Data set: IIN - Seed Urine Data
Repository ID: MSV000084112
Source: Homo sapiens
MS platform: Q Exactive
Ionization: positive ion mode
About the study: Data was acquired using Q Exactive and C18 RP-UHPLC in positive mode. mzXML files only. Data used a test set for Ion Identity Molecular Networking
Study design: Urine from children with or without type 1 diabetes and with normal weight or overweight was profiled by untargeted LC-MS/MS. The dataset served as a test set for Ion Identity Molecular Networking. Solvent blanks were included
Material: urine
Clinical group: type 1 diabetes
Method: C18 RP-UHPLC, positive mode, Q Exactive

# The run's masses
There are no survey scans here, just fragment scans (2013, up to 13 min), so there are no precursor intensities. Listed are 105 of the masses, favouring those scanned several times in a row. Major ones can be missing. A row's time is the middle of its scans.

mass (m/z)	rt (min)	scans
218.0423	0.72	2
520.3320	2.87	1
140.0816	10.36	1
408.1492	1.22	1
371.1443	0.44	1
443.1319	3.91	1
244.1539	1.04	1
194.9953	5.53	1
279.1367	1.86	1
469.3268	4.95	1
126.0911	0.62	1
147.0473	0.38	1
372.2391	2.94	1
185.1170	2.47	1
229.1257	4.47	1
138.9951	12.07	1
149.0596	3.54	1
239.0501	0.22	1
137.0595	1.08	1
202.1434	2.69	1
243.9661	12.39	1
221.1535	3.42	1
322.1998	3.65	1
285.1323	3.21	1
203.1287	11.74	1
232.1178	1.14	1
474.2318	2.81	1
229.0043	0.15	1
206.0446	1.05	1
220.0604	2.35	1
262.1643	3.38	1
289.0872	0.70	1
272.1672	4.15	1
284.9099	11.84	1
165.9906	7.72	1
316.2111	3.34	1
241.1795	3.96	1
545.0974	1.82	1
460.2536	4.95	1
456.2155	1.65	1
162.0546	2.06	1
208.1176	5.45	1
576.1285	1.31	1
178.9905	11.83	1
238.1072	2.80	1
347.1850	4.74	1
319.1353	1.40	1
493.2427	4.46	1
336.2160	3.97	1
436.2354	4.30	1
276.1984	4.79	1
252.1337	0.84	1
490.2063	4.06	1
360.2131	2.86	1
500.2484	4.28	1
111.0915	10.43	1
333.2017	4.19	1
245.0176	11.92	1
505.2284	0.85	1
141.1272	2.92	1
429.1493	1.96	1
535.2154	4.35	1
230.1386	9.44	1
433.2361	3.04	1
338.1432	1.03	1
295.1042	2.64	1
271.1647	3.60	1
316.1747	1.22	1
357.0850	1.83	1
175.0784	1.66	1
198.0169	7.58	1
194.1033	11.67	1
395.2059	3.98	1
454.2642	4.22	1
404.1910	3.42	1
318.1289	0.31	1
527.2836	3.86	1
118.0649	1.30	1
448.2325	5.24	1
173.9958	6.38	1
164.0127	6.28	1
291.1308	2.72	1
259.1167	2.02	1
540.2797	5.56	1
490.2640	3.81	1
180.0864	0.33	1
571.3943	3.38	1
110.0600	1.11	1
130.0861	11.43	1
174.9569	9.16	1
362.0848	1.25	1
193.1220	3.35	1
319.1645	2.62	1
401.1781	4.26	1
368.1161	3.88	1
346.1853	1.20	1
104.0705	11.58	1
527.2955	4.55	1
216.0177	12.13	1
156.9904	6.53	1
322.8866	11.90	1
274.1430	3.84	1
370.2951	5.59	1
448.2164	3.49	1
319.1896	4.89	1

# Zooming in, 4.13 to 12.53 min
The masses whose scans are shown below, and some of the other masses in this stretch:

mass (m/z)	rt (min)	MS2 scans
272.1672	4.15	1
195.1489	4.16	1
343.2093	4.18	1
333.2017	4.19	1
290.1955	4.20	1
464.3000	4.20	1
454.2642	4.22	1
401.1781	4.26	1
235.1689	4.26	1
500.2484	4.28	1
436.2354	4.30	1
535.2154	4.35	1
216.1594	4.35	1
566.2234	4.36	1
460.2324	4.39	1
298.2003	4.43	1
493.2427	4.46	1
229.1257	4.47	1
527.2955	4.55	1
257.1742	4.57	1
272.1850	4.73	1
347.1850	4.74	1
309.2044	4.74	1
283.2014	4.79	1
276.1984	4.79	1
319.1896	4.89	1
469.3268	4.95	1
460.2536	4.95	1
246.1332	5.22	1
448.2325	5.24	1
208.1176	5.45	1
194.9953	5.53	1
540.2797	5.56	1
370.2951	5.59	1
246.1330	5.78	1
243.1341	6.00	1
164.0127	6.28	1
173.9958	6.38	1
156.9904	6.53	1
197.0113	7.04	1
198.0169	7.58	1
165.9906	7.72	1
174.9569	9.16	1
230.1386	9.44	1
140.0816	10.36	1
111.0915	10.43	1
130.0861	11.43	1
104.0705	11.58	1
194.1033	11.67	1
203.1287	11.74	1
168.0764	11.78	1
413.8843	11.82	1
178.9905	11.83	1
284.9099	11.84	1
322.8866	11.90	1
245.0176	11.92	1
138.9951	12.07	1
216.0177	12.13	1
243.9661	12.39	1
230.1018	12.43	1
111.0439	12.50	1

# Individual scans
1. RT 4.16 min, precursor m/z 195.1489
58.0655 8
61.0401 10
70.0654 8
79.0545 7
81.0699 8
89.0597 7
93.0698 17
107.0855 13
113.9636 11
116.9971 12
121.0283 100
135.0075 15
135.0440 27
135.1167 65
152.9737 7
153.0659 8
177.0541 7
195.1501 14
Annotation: Composition C11H19N2O+; not identified further.

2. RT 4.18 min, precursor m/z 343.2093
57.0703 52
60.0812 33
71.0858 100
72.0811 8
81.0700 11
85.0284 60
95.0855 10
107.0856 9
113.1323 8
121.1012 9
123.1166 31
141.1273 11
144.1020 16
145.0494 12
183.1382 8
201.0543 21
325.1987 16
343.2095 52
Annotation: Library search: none. Formula: undetermined. Neutral losses: H2O to 325.1987. Fragments with one fitting formula: 144.1020 C7H14NO2+, 141.1273 C9H17O+, 123.1166 C9H15+, 121.1012 C9H13+, 113.1323 C8H17+, 107.0856 C8H11+, 95.0855 C7H11+, 85.0284 C4H5O2+, 81.0700 C6H9+, 72.0811 C4H10N+, 71.0858 C5H11+, 60.0812 C3H10N+, 57.0703 C4H9+. Possible markers: 85.0284 (the acylcarnitine marker).

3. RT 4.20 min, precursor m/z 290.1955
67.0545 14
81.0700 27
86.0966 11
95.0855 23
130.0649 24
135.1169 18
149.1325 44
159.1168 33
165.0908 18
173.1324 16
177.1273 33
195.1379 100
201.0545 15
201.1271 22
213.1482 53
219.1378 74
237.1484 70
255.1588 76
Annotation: Composition C14H28NO5+; not identified further. Estimated probability 1.00.
Peak formulas, by exact mass:
  67.0545 C5H7+
  81.0700 C6H9+
  95.0855 C7H11+ loss of C7H17NO5
  135.1169 C10H15+
  149.1325 C11H17+
  159.1168 C12H15+
  173.1324 C13H17+
  177.1273 C12H17O+
  195.1379 C12H19O2+
  201.1271 C14H17O+
  213.1482 C12H21O3+ loss of C2H7NO2
  219.1378 C14H19O2+
  237.1484 C14H21O3+ loss of 2 H2O + NH3
  255.1588 C14H23O4+ loss of H2O + NH3

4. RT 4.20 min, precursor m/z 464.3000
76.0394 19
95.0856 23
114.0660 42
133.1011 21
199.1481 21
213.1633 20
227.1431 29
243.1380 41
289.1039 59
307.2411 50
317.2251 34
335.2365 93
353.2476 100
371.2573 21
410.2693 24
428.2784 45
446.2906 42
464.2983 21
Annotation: Ion C26H42NO6+, likely [M+H]+ of C26H41NO6; structure open. Estimated probability 0.96. Likely class: Steroids and steroid derivatives.
Chance of each structure for C26H41NO6 [M+H]+:
  0.10 CC(CCC(=O)NCC(=O)O)C1CCC2C3C(O)CC4CC(O)CCC4(C)C3CC(=O)C12C (in silico)
  0.90 none of these
Peak formulas, by exact mass:
  76.0394 C2H6NO2+
  95.0856 C7H11+
  133.1011 C10H13+
  199.1481 C15H19+
  213.1633 C16H21+
  227.1431 C16H19O+
  243.1380 C16H19O2+
  307.2411 C23H31+
  317.2251 C24H29+
  335.2365 C24H31O+
  353.2476 C24H33O2+
  371.2573 C24H35O3+ loss of C2H7NO3
  410.2693 C26H36NO3+ loss of 3 H2O
  428.2784 C26H38NO4+ loss of 2 H2O
  446.2906 C26H40NO5+ loss of H2O
  464.2983 C26H42NO6+ precursor

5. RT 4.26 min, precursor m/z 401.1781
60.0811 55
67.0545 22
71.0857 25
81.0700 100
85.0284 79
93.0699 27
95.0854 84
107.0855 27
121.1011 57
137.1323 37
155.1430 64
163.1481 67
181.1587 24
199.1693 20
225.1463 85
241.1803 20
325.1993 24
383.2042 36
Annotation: Ion C17H30NaO9+, likely [M+Na]+ of C17H30O9; structure open. This ion alone may not settle the call. Estimated probability 0.90.
Peak formulas, by exact mass:
  67.0545 C5H7+
  71.0857 C5H11+
  81.0700 C6H9+
  85.0284 C4H5O2+
  93.0699 C7H9+
  95.0854 C7H11+
  107.0855 C8H11+
  121.1011 C9H13+
  137.1323 C10H17+
  155.1430 C10H19O+
  163.1481 C12H19+
  181.1587 C12H21O+
  199.1693 C12H23O2+
  225.1463 C11H22NaO3+ loss of C6H8O6
  241.1803 C14H25O3+ loss of C3H5NaO6

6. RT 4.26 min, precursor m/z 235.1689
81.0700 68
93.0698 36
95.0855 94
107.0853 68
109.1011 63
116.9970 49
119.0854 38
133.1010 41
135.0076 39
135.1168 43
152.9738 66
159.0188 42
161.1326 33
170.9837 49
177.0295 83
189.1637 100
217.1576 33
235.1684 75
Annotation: Composition C15H23O2+; not identified further. Estimated probability 1.00.
Peak formulas, by exact mass:
  81.0700 C6H9+ loss of C9H14O2
  93.0698 C7H9+ loss of C8H14O2
  95.0855 C7H11+ loss of C8H12O2
  107.0853 C8H11+ loss of C7H12O2
  109.1011 C8H13+ loss of C7H10O2
  119.0854 C9H11+ loss of C6H12O2
  133.1010 C10H13+ loss of C5H10O2
  135.1168 C10H15+ loss of C5H8O2
  161.1326 C12H17+ loss of C3H6O2
  189.1637 C14H21+ loss of CH2O2
  217.1576 C15H21O+ loss of H2O
  235.1684 C15H23O2+ precursor

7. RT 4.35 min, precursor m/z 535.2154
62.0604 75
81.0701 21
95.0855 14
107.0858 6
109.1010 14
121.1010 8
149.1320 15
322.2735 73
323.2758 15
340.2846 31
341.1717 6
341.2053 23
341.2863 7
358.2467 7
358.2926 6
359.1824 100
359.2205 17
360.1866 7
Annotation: Ion C25H36NaO11+, likely [M+Na]+ of C25H36O11; structure open. Much of the strong signal is not assigned to this ion.

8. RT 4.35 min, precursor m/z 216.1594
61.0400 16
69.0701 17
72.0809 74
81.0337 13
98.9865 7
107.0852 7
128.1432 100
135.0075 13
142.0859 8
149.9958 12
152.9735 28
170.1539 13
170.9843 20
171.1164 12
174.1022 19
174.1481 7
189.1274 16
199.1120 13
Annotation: Ion C11H22NO3+, likely [M+H]+ of C11H21NO3; structure open. Estimated probability 0.82. Likely class: Carboxylic acids and derivatives.
Peak formulas, by exact mass:
  69.0701 C5H9+ loss of C6H13NO3
  72.0809 C4H10N+ loss of C7H12O3
  81.0337 C5H5O+
  107.0852 C8H11+
  128.1432 C8H18N+ loss of C3H4O3
  142.0859 C7H12NO2+ loss of C4H10O
  170.1539 C10H20NO+ loss of CH2O2
  174.1481 C9H20NO2+ loss of C2H2O

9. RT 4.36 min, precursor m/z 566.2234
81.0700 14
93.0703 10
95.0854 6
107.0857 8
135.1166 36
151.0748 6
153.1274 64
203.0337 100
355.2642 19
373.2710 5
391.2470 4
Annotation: Ion C27H36NO12+, likely [M+NH4]+ of C27H32O12; structure open. Estimated probability 0.97. Likely class: Fatty Acyls.
Peak formulas, by exact mass:
  81.0700 C6H9+
  93.0703 C7H9+
  95.0854 C7H11+
  107.0857 C8H11+
  135.1166 C10H15+
  151.0748 C9H11O2+
  153.1274 C10H17O+
  203.0337 C11H7O4+

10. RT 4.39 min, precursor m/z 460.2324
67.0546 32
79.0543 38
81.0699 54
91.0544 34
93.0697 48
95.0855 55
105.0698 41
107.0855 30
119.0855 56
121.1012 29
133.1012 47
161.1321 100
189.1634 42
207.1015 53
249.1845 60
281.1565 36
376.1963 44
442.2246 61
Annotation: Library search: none. Formula: undetermined. Fragments with one fitting formula: 161.1321 C12H17+, 133.1012 C10H13+, 121.1012 C9H13+, 119.0855 C9H11+, 107.0855 C8H11+, 105.0698 C8H9+, 95.0855 C7H11+, 93.0697 C7H9+, 91.0544 C7H7+, 81.0699 C6H9+, 79.0543 C6H7+, 67.0546 C5H7+. Possible markers: 91.0544 (benzyl or tropylium).

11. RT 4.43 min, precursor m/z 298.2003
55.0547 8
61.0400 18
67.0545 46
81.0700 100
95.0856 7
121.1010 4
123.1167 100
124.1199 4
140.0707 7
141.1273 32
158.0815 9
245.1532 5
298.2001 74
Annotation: Ion C16H28NO4+; neutral C16H27NO4, RDBE 4; structure open.
Peak formulas, by exact mass:
  55.0547 C4H7+
  67.0545 C5H7+
  81.0700 C6H9+
  95.0856 C7H11+
  121.1010 C9H13+ loss of C7H15NO4
  123.1167 C9H15+ loss of C7H13NO4
  140.0707 C7H10NO2+ loss of C9H18O2
  141.1273 C9H17O+ loss of C7H11NO3
  158.0815 C7H12NO3+ loss of C9H16O
  245.1532 C16H21O2+ loss of 2 H2O + NH3
  298.2001 C16H28NO4+ precursor

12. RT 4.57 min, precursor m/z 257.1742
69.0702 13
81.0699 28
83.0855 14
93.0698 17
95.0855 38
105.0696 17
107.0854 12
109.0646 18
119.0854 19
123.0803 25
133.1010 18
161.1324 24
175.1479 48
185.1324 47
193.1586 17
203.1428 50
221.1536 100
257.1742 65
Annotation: Composition C14H25O4+; not identified further. Estimated probability 1.00. Likely class: Fatty Acyls.
Peak formulas, by exact mass:
  69.0702 C5H9+ loss of C9H16O4
  81.0699 C6H9+ loss of C8H16O4
  83.0855 C6H11+ loss of C8H14O4
  93.0698 C7H9+ loss of C7H16O4
  95.0855 C7H11+ loss of C7H14O4
  105.0696 C8H9+
  107.0854 C8H11+ loss of C6H14O4
  109.0646 C7H9O+ loss of C7H16O3
  119.0854 C9H11+
  123.0803 C8H11O+ loss of C6H14O3
  133.1010 C10H13+
  161.1324 C12H17+
  175.1479 C13H19+
  185.1324 C14H17+
  193.1586 C13H21O+ loss of CH2O2 + H2O
  203.1428 C14H19O+ loss of 3 H2O
  221.1536 C14H21O2+ loss of 2 H2O
  257.1742 C14H25O4+ precursor

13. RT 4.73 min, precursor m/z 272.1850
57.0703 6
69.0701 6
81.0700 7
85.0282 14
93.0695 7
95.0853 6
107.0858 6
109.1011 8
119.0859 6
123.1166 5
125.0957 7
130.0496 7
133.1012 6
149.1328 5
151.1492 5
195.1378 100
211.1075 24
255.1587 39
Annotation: Composition C14H26NO4+; not identified further. This scan alone may not settle the call. Estimated probability 0.96.
Peak formulas, by exact mass:
  57.0703 C4H9+
  69.0701 C5H9+
  81.0700 C6H9+ loss of C8H17NO4
  85.0282 C4H5O2+ loss of C10H21NO2
  93.0695 C7H9+ loss of C7H17NO4
  95.0853 C7H11+ loss of C7H15NO4
  107.0858 C8H11+ loss of C6H15NO4
  109.1011 C8H13+ loss of C6H13NO4
  119.0859 C9H11+
  123.1166 C9H15+ loss of C5H11NO4
  125.0957 C8H13O+ loss of C6H13NO3
  133.1012 C10H13+
  149.1328 C11H17+ loss of C3H9NO4
  195.1378 C12H19O2+ loss of C2H7NO2
  255.1587 C14H23O4+ loss of NH3

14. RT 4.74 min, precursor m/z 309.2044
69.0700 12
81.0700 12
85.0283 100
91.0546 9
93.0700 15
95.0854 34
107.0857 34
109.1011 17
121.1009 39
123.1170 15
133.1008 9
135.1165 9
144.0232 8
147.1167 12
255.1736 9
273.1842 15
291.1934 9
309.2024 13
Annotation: Best ion formula, uncertain: C18H29O4+. This scan alone may not settle the call. Estimated probability 0.78.
Peak formulas, by exact mass:
  69.0700 C5H9+
  81.0700 C6H9+
  85.0283 C4H5O2+
  91.0546 C7H7+
  93.0700 C7H9+
  95.0854 C7H11+
  107.0857 C8H11+
  109.1011 C8H13+
  121.1009 C9H13+ loss of C9H16O4
  123.1170 C9H15+ loss of C9H14O4
  133.1008 C10H13+ loss of C8H16O4
  135.1165 C10H15+ loss of C8H14O4
  147.1167 C11H15+ loss of C7H14O4
  255.1736 C18H23O+ loss of 3 H2O
  273.1842 C18H25O2+ loss of 2 H2O
  309.2024 C18H29O4+ precursor

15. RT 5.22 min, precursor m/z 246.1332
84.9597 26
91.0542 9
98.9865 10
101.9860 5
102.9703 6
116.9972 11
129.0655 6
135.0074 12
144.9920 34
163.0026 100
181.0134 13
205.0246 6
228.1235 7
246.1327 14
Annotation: Best ion formula, uncertain: C11H20NO5+. This spectrum alone may not be enough to confirm it. Much of the strong signal is not assigned to this ion.

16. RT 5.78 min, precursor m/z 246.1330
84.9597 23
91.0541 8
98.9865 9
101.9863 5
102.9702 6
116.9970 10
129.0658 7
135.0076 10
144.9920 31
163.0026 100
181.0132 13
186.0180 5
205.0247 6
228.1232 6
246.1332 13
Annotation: Best ion formula, uncertain: C11H20NO5+. This spectrum alone may not be enough to confirm it. Much of the strong signal is not assigned to this ion.

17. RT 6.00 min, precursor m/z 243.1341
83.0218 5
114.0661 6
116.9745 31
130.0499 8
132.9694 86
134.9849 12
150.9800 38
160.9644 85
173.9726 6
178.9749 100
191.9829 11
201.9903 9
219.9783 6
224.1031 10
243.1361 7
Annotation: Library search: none. Formula: undetermined. Fragments with one fitting formula: 130.0499 C5H8NO3+.

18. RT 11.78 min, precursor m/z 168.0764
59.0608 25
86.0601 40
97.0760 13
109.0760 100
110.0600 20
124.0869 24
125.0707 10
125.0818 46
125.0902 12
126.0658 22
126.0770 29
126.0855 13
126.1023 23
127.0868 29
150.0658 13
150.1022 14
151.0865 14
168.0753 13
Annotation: Ion C7H10N3O2+, likely [M+H]+ of C7H9N3O2; structure open. Estimated probability 0.82.
Peak formulas, by exact mass:
  59.0608 C2H7N2+ loss of C5H3NO2
  86.0601 C4H8NO+ loss of C3H2N2O
  97.0760 C5H9N2+ loss of C2HNO2
  109.0760 C6H9N2+ loss of CHNO2
  110.0600 C6H8NO+ loss of CH2N2O
  124.0869 C6H10N3+ loss of CO2
  125.0707 C6H9N2O+ loss of HNCO
  126.0658 C5H8N3O+ loss of C2H2O
  150.0658 C7H8N3O+ loss of H2O
  168.0753 C7H10N3O2+ precursor

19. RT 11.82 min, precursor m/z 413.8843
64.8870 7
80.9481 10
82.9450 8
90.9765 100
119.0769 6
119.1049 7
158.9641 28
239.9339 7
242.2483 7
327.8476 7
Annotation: Reads as inorganic or metal-containing ion. Estimated probability 0.80.

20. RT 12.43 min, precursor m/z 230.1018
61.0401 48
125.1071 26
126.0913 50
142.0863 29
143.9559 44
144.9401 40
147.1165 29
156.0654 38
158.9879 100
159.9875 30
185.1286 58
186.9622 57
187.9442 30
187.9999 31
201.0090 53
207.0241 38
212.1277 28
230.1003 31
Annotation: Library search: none. Formula: undetermined. Fragments with one fitting formula: 156.0654 C7H10NO3+, 142.0863 C7H12NO2+, 126.0913 C7H12NO+, 125.1071 C7H13N2+.

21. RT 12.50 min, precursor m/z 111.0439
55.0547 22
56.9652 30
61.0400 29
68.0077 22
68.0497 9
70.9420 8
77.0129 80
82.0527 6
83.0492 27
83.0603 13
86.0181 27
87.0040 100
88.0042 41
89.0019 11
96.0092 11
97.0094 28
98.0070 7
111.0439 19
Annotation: Ion C6H7O2+, likely [M+H]+ of C6H6O2; structure open. Much of the strong signal is not assigned to this ion.

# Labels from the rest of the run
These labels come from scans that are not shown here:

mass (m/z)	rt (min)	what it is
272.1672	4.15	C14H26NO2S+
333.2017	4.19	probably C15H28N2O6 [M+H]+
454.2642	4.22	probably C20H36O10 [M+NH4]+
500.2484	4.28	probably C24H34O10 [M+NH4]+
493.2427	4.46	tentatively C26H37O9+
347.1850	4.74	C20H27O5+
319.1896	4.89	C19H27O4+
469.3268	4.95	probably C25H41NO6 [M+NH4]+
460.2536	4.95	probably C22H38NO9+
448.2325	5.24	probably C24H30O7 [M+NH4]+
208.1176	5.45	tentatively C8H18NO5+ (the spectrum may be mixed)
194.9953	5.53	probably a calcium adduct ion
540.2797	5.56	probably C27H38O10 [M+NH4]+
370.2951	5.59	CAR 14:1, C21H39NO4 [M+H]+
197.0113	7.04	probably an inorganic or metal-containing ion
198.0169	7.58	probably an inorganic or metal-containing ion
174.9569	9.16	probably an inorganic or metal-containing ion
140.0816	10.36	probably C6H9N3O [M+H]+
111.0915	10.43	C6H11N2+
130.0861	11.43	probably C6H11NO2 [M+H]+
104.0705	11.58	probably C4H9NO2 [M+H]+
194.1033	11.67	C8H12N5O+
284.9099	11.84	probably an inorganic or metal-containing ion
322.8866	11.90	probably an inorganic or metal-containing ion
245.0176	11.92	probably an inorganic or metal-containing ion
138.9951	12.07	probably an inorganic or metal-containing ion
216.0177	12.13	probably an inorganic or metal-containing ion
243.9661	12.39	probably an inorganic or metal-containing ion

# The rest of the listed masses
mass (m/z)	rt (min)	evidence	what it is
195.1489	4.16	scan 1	probably C11H19N2O+
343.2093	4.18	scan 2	unknown
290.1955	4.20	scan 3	C14H28NO5+
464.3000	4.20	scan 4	probably C26H41NO6 [M+H]+
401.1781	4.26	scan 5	probably C17H30O9 [M+Na]+
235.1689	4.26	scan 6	C15H23O2+
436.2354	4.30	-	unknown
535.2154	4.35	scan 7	probably C25H36O11 [M+Na]+ (the spectrum may be mixed)
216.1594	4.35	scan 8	probably C11H21NO3 [M+H]+
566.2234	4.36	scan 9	probably C27H32O12 [M+NH4]+
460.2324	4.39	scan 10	unknown
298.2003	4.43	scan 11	C16H28NO4+
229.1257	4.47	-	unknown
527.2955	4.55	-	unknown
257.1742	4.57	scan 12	C14H25O4+
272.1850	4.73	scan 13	probably C14H26NO4+
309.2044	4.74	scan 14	tentatively C18H29O4+
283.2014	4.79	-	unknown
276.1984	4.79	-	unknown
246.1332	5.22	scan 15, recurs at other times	tentatively C11H20NO5+ (the spectrum may be mixed) (perhaps background, or a peak's tail)
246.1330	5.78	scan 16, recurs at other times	tentatively C11H20NO5+ (the spectrum may be mixed) (perhaps background, or a peak's tail)
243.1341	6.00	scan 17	unknown
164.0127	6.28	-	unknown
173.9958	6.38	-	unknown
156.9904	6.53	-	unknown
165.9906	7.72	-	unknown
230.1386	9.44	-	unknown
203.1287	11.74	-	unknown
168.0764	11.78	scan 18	probably C7H9N3O2 [M+H]+
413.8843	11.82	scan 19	probably an inorganic or metal-containing ion
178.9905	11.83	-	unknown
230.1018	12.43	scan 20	unknown
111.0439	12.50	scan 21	probably C6H6O2 [M+H]+ (the spectrum may be mixed)